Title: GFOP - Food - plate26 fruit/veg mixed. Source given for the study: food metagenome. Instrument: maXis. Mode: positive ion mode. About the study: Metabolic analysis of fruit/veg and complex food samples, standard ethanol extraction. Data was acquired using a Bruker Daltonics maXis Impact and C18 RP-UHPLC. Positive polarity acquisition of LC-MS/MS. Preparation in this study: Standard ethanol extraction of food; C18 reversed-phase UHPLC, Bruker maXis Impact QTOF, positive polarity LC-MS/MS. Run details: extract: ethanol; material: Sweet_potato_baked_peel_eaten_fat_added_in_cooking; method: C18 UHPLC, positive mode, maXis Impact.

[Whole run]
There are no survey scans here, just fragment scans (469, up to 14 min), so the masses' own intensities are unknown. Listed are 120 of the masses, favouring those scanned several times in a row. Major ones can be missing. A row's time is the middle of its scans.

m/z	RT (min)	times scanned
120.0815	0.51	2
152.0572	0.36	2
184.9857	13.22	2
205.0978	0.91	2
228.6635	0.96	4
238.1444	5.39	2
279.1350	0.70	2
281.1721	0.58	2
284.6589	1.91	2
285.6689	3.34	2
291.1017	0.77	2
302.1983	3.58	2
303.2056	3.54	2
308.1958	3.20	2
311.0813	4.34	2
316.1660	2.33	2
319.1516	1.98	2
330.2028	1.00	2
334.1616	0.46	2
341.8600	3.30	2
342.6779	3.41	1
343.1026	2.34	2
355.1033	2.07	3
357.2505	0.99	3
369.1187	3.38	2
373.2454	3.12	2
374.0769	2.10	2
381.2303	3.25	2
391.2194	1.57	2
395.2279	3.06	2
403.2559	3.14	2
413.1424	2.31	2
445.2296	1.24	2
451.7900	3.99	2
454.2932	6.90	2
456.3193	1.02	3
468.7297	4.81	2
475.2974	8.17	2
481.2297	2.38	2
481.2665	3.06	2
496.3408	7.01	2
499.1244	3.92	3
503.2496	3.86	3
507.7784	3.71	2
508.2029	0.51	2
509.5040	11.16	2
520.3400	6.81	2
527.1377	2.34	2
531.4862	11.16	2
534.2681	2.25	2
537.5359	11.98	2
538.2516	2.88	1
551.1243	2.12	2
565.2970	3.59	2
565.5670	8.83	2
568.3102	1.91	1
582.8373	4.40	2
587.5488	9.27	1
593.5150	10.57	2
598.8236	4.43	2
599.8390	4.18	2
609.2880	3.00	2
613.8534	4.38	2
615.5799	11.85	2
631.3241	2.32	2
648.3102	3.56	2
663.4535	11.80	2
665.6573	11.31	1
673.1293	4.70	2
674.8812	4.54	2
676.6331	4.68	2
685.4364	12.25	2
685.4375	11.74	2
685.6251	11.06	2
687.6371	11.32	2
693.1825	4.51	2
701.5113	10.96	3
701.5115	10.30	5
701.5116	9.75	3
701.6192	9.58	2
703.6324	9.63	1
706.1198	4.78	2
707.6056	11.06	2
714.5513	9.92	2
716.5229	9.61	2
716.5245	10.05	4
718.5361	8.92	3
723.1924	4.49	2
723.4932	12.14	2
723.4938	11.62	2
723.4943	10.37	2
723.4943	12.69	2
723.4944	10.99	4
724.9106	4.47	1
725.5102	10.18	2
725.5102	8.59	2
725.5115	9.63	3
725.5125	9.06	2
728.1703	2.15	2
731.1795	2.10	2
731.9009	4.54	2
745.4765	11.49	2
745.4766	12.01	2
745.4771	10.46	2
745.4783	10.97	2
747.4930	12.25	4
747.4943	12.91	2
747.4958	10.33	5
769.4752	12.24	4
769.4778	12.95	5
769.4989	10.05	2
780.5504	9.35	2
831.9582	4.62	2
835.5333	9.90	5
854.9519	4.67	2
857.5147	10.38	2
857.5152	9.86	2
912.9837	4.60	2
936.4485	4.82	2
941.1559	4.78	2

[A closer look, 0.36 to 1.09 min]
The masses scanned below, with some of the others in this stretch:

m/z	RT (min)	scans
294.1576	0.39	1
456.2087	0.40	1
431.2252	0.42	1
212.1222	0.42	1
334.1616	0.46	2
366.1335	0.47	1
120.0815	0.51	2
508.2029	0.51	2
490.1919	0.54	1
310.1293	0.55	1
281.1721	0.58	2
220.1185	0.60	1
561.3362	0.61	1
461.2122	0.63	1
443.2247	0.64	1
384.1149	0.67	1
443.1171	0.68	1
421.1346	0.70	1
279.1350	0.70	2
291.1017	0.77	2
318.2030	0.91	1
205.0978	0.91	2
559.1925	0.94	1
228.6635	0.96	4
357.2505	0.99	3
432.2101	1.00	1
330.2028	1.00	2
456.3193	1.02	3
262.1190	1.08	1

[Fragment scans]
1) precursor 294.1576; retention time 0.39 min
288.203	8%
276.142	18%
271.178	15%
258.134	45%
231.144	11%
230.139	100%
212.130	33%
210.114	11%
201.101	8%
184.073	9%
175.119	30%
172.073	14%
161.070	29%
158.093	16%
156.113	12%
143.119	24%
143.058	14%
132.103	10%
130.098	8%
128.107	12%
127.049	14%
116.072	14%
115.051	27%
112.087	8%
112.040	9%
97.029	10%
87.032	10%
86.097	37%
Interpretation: Fragments with one fitting formula: 158.093 C6H12N3O2+, 143.119 C7H15N2O+, 132.103 C6H14NO2+, 130.098 C5H12N3O+, 116.072 C5H10NO2+, 115.051 C4H7N2O2+, 112.087 C5H10N3+, 86.097 C5H12N+. No confident formula. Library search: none.

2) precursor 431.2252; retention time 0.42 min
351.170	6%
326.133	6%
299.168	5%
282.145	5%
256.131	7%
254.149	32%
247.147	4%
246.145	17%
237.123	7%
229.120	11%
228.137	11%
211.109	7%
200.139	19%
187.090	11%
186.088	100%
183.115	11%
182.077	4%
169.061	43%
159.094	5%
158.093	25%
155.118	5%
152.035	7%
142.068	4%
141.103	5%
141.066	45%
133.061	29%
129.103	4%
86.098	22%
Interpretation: Fragments with one fitting formula: 169.061 C7H9N2O3+, 158.093 C6H12N3O2+, 141.066 C6H9N2O2+. No confident formula. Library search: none.

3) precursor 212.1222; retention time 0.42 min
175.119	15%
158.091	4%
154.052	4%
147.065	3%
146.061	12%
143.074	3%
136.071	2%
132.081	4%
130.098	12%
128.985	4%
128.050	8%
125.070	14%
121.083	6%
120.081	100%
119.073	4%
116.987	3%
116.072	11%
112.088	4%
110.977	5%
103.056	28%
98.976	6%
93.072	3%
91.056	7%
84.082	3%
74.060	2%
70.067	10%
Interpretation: Fragments with one fitting formula: 120.081 C8H10N+. Often a marker: 120.081 (phenylalanine immonium); isomers are possible. No confident formula. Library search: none.

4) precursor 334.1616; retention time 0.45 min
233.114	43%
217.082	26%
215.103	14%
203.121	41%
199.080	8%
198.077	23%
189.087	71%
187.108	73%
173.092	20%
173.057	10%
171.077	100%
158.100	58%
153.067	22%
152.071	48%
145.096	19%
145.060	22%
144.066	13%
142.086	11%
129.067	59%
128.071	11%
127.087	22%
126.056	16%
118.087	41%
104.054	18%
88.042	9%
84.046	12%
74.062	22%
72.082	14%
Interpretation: [M+H]+ of C13H23N3O7; a weak lead is Thr-Asp-Val, CC(C)C(NC(=O)C(CC(=O)O)NC(=O)C(N)C(C)O)C(=O)O or something close to it.
Peak formulas, by exact mass: m/z 84.046 C4H6NO+; m/z 118.087 C5H12NO2+; m/z 126.056 C6H8NO2+; m/z 127.087 C6H11N2O+; m/z 128.071 C6H10NO2+; m/z 129.067 C5H9N2O2+; m/z 142.086 C7H12NO2+ loss of C6H12N2O5; m/z 144.066 C6H10NO3+ loss of C7H14N2O4; m/z 145.060 C5H9N2O3+ loss of C8H15NO4; m/z 152.071 C8H10NO2+ loss of C5H14N2O5; m/z 153.067 C7H9N2O2+ loss of C6H15NO5; m/z 171.077 C7H11N2O3+ loss of C6H13NO4; m/z 173.057 C6H9N2O4+ loss of C7H15NO3; m/z 187.108 C8H15N2O3+ loss of C5H9NO4; m/z 189.087 C7H13N2O4+ loss of C6H11NO3; m/z 198.077 C9H12NO4+ loss of C4H12N2O3; m/z 215.103 C9H15N2O4+ loss of C4H9NO3; m/z 217.082 C8H13N2O5+ loss of C5H11NO2; m/z 233.114 C9H17N2O5+ loss of C4H7NO2

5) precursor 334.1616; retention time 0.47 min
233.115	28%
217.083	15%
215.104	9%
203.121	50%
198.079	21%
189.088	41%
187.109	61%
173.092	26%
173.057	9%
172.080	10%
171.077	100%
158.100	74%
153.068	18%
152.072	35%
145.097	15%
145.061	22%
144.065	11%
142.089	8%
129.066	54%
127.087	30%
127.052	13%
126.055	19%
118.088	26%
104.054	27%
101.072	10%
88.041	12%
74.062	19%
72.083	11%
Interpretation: [M+H]+ of C13H23N3O7; a weak lead is Thr-Asp-Val, CC(C)C(NC(=O)C(CC(=O)O)NC(=O)C(N)C(C)O)C(=O)O or something close to it.
Peak formulas, by exact mass: m/z 101.072 C4H9N2O+; m/z 126.055 C6H8NO2+; m/z 127.052 C5H7N2O2+; m/z 127.087 C6H11N2O+; m/z 129.066 C5H9N2O2+; m/z 145.061 C5H9N2O3+ loss of C8H15NO4; m/z 171.077 C7H11N2O3+ loss of C6H13NO4; m/z 173.057 C6H9N2O4+ loss of C7H15NO3; m/z 187.109 C8H15N2O3+ loss of C5H9NO4; m/z 189.088 C7H13N2O4+ loss of C6H11NO3; m/z 198.079 C12H10N2O+•; m/z 215.104 C9H15N2O4+ loss of C4H9NO3; m/z 217.083 C8H13N2O5+ loss of C5H11NO2; m/z 233.115 C9H17N2O5+ loss of C4H7NO2

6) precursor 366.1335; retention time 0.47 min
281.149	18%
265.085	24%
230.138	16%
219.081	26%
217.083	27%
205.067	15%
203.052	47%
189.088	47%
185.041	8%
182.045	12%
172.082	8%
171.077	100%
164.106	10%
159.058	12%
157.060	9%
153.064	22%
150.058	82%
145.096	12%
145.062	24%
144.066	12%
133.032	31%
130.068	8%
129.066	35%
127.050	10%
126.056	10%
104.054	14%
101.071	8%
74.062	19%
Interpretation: [M+H]+ of C13H23N3O7S; a weak lead is Thr-Asp-Met, CSCCC(NC(=O)C(CC(=O)O)NC(=O)C(N)C(C)O)C(=O)O or something close to it.
Peak formulas, by exact mass: m/z 101.071 C4H9N2O+; m/z 104.054 C4H10NS+; m/z 126.056 C6H8NO2+; m/z 127.050 C5H7N2O2+; m/z 129.066 C5H9N2O2+; m/z 133.032 C5H9O2S+; m/z 144.066 C6H10NO3+; m/z 145.062 C5H9N2O3+; m/z 150.058 C5H12NO2S+; m/z 171.077 C7H11N2O3+ loss of C6H13NO4S; m/z 182.045 C8H8NO4+; m/z 185.041 C3H9N2O7+ loss of C10H15NS; m/z 189.088 C7H13N2O4+ loss of C6H11NO3S; m/z 203.052 C10H9N3S+•; m/z 217.083 C8H13N2O5+ loss of C5H11NO2S; m/z 219.081 C8H15N2O3S+ loss of C5H9NO4; m/z 265.085 C9H17N2O5S+ loss of C4H7NO2

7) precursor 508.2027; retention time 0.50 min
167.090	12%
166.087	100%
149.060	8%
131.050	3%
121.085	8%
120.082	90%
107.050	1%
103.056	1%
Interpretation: Best ion formula, uncertain: C21H34NO13+. This ion alone may not settle the call.
Peak formulas, by exact mass: m/z 120.082 C8H10N+; m/z 149.060 C9H9O2+; m/z 166.087 C9H12NO2+

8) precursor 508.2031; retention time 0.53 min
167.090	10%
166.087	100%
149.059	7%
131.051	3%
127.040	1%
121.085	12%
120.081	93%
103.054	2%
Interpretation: Best ion formula, uncertain: C21H34NO13+. This ion alone may not settle the call.
Peak formulas, by exact mass: m/z 120.081 C8H10N+; m/z 166.087 C9H12NO2+

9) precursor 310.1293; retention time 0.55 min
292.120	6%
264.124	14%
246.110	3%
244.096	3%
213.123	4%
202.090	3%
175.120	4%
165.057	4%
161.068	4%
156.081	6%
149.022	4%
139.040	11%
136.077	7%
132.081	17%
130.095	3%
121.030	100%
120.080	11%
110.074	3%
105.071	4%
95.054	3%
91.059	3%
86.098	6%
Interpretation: Ion C15H20NO6+, likely [M+H]+ of C15H19NO6; structure open.
Peak formulas, by exact mass: m/z 86.098 C5H12N+; m/z 121.030 C7H5O2+ loss of C8H15NO4; m/z 132.081 C9H10N+ loss of C6H10O6; m/z 136.077 C8H10NO+ loss of C7H10O5; m/z 139.040 C7H7O3+ loss of C8H13NO3; m/z 156.081 C11H10N+ loss of C4H10O6; m/z 264.124 C14H18NO4+ loss of CH2O2; m/z 292.120 C15H18NO5+ loss of H2O

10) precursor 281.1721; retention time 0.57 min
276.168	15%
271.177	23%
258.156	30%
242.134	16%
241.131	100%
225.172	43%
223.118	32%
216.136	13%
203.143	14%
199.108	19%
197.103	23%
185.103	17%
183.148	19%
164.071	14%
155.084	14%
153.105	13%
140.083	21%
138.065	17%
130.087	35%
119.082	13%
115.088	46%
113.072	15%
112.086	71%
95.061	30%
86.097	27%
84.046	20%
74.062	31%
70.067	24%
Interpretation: Fragments with one fitting formula: 130.087 C6H12NO2+, 119.082 C4H11N2O2+, 86.097 C5H12N+. Often a marker: 86.097 (leucine or isoleucine immonium); isomers are possible. No confident formula. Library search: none.

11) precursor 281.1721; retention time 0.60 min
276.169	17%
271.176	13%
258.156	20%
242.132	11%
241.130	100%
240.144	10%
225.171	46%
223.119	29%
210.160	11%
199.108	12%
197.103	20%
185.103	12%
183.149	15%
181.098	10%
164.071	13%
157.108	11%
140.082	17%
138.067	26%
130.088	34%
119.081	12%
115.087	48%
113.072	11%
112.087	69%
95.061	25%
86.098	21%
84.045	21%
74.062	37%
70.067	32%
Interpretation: Fragments with one fitting formula: 140.082 C6H10N3O+, 138.067 C6H8N3O+, 130.088 C6H12NO2+, 119.081 C4H11N2O2+, 115.087 C5H11N2O+, 112.087 C5H10N3+. No confident formula. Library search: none.

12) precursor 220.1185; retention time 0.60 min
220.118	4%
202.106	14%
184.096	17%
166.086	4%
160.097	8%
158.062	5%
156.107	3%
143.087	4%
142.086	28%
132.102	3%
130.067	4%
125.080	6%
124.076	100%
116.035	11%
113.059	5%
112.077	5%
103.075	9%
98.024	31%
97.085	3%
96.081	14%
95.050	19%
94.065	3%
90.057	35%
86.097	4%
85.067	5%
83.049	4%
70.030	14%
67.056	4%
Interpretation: pantothenic acid, CC(C)(CO)C(O)C(=O)NCCC(=O)O; C9H17NO5, [M+H]+. No standard was run.
Peak formulas, by exact mass: m/z 86.097 C5H12N+ loss of C4H6O5; m/z 95.050 C6H7O+; m/z 96.081 C6H10N+ loss of C3H8O5; m/z 98.024 C4H4NO2+; m/z 103.075 C5H11O2+ loss of C4H7NO3; m/z 112.077 C6H10NO+ loss of C3H8O4; m/z 116.035 C4H6NO3+ loss of C5H12O2; m/z 124.076 C7H10NO+; m/z 160.097 C7H14NO3+ loss of C2H4O2; m/z 220.118 precursor
Structure candidates for C9H17NO5 [M+H]+, most likely first: pantothenic acid, CC(C)(CO)C(O)C(=O)NCCC(=O)O (95%); other (5%)

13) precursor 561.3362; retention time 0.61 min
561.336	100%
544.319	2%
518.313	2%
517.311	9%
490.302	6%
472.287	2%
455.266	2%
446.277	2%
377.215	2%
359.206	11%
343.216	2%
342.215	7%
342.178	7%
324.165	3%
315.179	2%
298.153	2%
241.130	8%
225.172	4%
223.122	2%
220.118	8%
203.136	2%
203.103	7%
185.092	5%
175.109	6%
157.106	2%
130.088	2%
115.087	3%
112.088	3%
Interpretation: Fragments with one fitting formula: 115.087 C5H11N2O+. No confident formula. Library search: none.

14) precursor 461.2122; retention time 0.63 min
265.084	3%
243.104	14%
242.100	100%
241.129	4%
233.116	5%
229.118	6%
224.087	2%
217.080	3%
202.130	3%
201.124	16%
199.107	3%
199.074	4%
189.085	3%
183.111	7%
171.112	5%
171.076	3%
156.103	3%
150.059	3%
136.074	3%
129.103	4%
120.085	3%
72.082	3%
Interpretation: Appears at about the same time as scan 12, and together they fit one molecule, C9H17NO5, as [M+H]+ there and [2M+Na]+ here. [2M+Na]+ of C9H17NO5, probably pantothenic acid, CC(C)(CO)C(O)C(=O)NCCC(=O)O. This ion alone may not settle the call.
Peak formulas, by exact mass: m/z 129.103 C6H13N2O+; m/z 183.111 C7H16N2NaO2+; m/z 201.124 C9H17N2O3+; m/z 229.118 C8H18N2NaO4+; m/z 233.116 C12H18NaO3+; m/z 242.100 C9H17NNaO5+

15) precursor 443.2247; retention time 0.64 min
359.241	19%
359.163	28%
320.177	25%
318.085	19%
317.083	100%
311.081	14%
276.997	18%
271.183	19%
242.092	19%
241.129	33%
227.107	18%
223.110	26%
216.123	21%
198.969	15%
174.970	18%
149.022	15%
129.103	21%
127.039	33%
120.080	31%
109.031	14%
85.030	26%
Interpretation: Fragments with one fitting formula: 129.103 C6H13N2O+, 85.030 C4H5O2+. No confident formula. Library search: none.

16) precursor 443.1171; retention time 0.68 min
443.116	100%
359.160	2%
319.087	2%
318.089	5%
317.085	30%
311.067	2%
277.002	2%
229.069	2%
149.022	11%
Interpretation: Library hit: c1(OC2OC(COC3OCC(O)(CO)C3O)C(O)C(O)C2O)c(C)occc1=O; C17H24O12; [M+Na]+. No standard was run, so an isomer is possible.
Peak formulas, by exact mass: m/z 149.022 C6H6NaO3+; m/z 229.069 C8H14NaO6+; m/z 317.085 C11H18NaO9+ loss of C6H6O3; m/z 443.116 precursor

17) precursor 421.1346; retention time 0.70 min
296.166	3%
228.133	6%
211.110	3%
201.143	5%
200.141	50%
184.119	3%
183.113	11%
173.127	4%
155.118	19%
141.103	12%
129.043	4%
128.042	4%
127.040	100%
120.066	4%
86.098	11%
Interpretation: Appears at about the same time as scan 16, and together they fit one molecule, C17H24O12, as [M+Na]+ there and [M+H]+ here. From this scan alone: Fragments with one fitting formula: 141.103 C7H13N2O+, 127.040 C6H7O3+, 86.098 C5H12N+. No confident formula. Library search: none.

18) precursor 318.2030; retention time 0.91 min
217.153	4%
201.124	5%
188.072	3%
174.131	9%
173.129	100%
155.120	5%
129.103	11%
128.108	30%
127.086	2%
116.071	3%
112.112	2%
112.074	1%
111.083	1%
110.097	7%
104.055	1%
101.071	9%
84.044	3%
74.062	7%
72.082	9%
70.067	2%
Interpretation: [M+H]+ of C14H27N3O5; a weak lead is Thr-Val-Val, CC(C)C(NC(=O)C(NC(=O)C(N)C(C)O)C(C)C)C(=O)O or something close to it.
Peak formulas, by exact mass: m/z 101.071 C4H9N2O+; m/z 110.097 C7H12N+; m/z 128.108 C7H14NO+ loss of C7H14N2O4; m/z 129.103 C6H13N2O+ loss of C8H15NO4; m/z 173.129 C8H17N2O2+ loss of C6H11NO3; m/z 201.124 C9H17N2O3+ loss of C5H11NO2

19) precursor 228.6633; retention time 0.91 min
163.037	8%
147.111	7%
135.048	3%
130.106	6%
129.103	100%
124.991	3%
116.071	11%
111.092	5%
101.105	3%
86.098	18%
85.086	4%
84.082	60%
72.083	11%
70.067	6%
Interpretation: No confident formula. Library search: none.

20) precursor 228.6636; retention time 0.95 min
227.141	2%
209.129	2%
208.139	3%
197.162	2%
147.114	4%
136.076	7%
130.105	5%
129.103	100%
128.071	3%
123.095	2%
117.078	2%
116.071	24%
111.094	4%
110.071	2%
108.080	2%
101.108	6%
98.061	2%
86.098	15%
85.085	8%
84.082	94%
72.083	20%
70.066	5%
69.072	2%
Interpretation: No confident formula. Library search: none.

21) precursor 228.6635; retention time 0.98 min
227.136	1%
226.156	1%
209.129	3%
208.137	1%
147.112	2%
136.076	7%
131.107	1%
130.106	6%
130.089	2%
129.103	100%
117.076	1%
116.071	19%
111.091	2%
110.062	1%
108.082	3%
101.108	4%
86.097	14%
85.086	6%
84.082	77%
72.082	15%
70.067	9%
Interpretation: No confident formula. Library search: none.

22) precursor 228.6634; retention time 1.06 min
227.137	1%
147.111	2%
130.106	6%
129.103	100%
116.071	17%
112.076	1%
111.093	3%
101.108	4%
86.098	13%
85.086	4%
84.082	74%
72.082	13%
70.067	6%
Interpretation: No confident formula. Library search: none.

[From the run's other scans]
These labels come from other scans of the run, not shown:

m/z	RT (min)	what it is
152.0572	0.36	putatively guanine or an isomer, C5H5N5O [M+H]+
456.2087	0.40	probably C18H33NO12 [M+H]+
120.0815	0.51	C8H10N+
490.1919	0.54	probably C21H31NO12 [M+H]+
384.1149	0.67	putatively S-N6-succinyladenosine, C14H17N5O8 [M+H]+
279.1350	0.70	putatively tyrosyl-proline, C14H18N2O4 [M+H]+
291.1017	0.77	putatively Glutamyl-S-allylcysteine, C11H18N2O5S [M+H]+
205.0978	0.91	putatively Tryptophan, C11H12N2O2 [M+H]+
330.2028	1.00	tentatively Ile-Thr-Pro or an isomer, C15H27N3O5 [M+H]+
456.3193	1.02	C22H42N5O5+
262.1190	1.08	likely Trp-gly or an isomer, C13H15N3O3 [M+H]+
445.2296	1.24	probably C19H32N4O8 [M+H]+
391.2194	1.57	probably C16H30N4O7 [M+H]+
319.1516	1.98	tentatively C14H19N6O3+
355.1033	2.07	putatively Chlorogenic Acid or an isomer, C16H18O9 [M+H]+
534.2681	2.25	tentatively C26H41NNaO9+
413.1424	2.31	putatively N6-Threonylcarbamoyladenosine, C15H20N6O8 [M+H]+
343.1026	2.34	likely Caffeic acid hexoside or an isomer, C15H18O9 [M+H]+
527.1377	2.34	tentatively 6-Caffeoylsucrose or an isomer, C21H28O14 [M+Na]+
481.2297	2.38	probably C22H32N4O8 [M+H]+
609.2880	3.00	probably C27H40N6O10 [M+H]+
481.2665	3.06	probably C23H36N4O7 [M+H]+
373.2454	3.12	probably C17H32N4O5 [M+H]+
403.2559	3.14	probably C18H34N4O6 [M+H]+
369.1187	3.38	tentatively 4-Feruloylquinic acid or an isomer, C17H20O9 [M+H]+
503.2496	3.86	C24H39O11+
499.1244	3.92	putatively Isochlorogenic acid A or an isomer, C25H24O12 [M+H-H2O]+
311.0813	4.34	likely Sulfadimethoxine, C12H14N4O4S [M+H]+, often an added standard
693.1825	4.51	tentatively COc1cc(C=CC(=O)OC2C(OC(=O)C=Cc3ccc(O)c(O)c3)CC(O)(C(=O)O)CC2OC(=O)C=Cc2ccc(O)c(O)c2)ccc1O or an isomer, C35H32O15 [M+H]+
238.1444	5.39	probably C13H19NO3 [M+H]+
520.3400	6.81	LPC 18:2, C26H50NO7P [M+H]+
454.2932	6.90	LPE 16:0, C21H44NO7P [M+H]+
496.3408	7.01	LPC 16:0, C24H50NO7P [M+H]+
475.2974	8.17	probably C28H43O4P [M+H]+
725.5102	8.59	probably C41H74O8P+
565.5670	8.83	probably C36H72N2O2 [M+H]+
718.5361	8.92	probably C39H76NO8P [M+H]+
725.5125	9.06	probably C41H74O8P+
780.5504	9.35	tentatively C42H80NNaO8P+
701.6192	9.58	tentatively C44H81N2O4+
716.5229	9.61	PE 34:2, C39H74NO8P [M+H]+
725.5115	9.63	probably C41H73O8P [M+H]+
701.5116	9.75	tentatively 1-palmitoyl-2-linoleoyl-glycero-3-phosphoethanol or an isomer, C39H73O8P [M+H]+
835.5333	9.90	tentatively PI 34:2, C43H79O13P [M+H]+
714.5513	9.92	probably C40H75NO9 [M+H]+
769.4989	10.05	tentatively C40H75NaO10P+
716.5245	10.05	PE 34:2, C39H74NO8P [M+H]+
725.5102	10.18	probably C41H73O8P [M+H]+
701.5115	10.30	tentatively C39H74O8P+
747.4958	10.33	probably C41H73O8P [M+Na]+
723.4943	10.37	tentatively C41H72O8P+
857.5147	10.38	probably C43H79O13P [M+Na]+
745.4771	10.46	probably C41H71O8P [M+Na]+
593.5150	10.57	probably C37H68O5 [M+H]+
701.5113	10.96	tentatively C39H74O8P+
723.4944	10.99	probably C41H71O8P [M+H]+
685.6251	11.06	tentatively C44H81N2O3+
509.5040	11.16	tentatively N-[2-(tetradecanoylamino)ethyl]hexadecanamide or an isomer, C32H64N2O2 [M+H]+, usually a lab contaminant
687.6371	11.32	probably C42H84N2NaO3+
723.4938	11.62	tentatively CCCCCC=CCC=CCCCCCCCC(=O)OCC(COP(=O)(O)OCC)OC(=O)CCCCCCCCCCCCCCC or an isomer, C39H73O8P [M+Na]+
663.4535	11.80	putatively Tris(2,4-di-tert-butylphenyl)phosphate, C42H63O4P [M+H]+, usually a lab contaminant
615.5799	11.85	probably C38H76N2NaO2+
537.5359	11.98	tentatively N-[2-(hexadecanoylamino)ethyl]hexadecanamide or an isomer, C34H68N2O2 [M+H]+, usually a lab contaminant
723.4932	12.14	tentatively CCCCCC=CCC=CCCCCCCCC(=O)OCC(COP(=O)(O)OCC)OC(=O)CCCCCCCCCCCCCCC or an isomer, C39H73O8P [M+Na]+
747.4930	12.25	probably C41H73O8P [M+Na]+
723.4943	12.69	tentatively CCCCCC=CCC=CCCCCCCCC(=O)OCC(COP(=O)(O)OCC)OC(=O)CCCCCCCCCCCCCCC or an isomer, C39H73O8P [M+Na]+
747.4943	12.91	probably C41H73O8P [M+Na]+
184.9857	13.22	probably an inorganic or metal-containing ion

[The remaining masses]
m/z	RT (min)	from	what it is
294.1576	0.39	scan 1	unassigned
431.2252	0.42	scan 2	unassigned
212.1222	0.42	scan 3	unassigned
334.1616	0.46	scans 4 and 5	tentatively Thr-Asp-Val or an isomer, C13H23N3O7 [M+H]+
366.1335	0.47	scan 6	tentatively Thr-Asp-Met or an isomer, C13H23N3O7S [M+H]+
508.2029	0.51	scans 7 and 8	tentatively C21H34NO13+
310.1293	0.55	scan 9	probably C15H19NO6 [M+H]+
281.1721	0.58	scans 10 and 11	unassigned
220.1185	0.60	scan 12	pantothenic acid, C9H17NO5 [M+H]+
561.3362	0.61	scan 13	unassigned
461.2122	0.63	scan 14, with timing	probably [2M+Na]+ of the molecule that gives 220.1185 (pantothenic acid)
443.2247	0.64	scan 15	unassigned
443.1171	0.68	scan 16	putatively Cc1occc(=O)c1OC1OC(COC2OCC(O)(CO)C2O)C(O)C(O)C1O or an isomer, C17H24O12 [M+Na]+
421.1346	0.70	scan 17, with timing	probably [M+H]+ of the molecule that gives 443.1171 (C17H24O12)
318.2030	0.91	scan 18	tentatively Thr-Val-Val or an isomer, C14H27N3O5 [M+H]+
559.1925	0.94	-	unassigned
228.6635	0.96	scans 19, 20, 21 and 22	unassigned
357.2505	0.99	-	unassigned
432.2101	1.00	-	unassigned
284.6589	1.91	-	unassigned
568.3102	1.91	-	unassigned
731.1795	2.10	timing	probably [2M+Na]+ of the molecule that gives 355.1033 (putatively Chlorogenic Acid or an isomer)
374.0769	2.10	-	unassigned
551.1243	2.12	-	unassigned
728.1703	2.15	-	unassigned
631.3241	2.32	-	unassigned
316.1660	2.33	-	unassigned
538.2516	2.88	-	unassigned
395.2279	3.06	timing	probably [M+Na]+ of the molecule that gives 373.2454 (C17H32N4O5)
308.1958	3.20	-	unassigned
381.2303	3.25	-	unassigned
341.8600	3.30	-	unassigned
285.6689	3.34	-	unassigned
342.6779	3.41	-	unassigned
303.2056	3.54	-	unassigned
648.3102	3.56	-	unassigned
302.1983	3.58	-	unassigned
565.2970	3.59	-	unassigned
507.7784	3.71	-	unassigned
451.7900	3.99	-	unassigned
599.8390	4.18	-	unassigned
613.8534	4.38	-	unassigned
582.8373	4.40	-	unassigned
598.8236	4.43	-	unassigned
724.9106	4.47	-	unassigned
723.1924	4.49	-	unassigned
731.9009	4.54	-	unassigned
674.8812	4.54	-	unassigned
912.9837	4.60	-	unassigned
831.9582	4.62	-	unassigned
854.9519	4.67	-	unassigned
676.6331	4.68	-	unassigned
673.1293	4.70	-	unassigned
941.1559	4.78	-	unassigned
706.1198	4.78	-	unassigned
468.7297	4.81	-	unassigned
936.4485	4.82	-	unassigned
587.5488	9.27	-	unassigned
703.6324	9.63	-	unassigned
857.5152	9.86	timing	probably [M+Na]+ of the molecule that gives 835.5333 (tentatively PI 34:2)
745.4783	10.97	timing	probably [M+Na]+ of the molecule that gives 723.4944 (C41H71O8P)
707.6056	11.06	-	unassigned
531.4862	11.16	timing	probably [M+Na]+ of the molecule that gives 509.5040 (C32H64N2O2), usually a lab contaminant
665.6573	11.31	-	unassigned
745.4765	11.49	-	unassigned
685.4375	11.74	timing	probably [M+Na]+ of the molecule that gives 663.4535 (putatively Tris(2,4-di-tert-butylphenyl)phosphate), usually a lab contaminant
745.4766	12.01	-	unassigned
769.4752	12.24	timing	probably [M+2Na-H]+ of the molecule that gives 747.4930 (C41H73O8P)
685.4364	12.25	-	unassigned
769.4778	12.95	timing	probably [M+2Na-H]+ of the molecule that gives 747.4943 (C41H73O8P)

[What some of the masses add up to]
- At 0.60 min, 2 masses probably come from one molecule, pantothenic acid (C9H17NO5): 220.1185 [M+H]+ and 461.2122 [2M+Na]+.
- At 0.68 min, 2 masses probably come from one molecule, putatively Cc1occc(=O)c1OC1OC(COC2OCC(O)(CO)C2O)C(O)C(O)C1O or an isomer (C17H24O12): 443.1171 [M+Na]+ and 421.1346 [M+H]+.
- At 2.07 min, 2 masses probably come from one molecule, putatively Chlorogenic Acid or an isomer (C16H18O9): 355.1033 [M+H]+ and 731.1795 [2M+Na]+.
- At 3.12 min, 2 masses probably come from one molecule, C17H32N4O5: 373.2454 [M+H]+ and 395.2279 [M+Na]+.
- At 9.90 min, 2 masses probably come from one molecule, tentatively PI 34:2 (C43H79O13P): 835.5333 [M+H]+ and 857.5152 [M+Na]+.
- At 10.99 min, 2 masses probably come from one molecule, C41H71O8P: 723.4944 [M+H]+ and 745.4783 [M+Na]+.
- At 11.16 min, 2 masses probably come from one molecule, tentatively N-[2-(tetradecanoylamino)ethyl]hexadecanamide or an isomer (C32H64N2O2), usually a lab contaminant: 509.5040 [M+H]+ and 531.4862 [M+Na]+.
- At 11.80 min, 2 masses probably come from one molecule, putatively Tris(2,4-di-tert-butylphenyl)phosphate (C42H63O4P), usually a lab contaminant: 663.4535 [M+H]+ and 685.4375 [M+Na]+.
- At 12.25 min, 2 masses probably come from one molecule, C41H73O8P: 747.4930 [M+Na]+ and 769.4752 [M+2Na-H]+.
- At 12.91 min, 2 masses probably come from one molecule, C41H73O8P: 747.4943 [M+Na]+ and 769.4778 [M+2Na-H]+.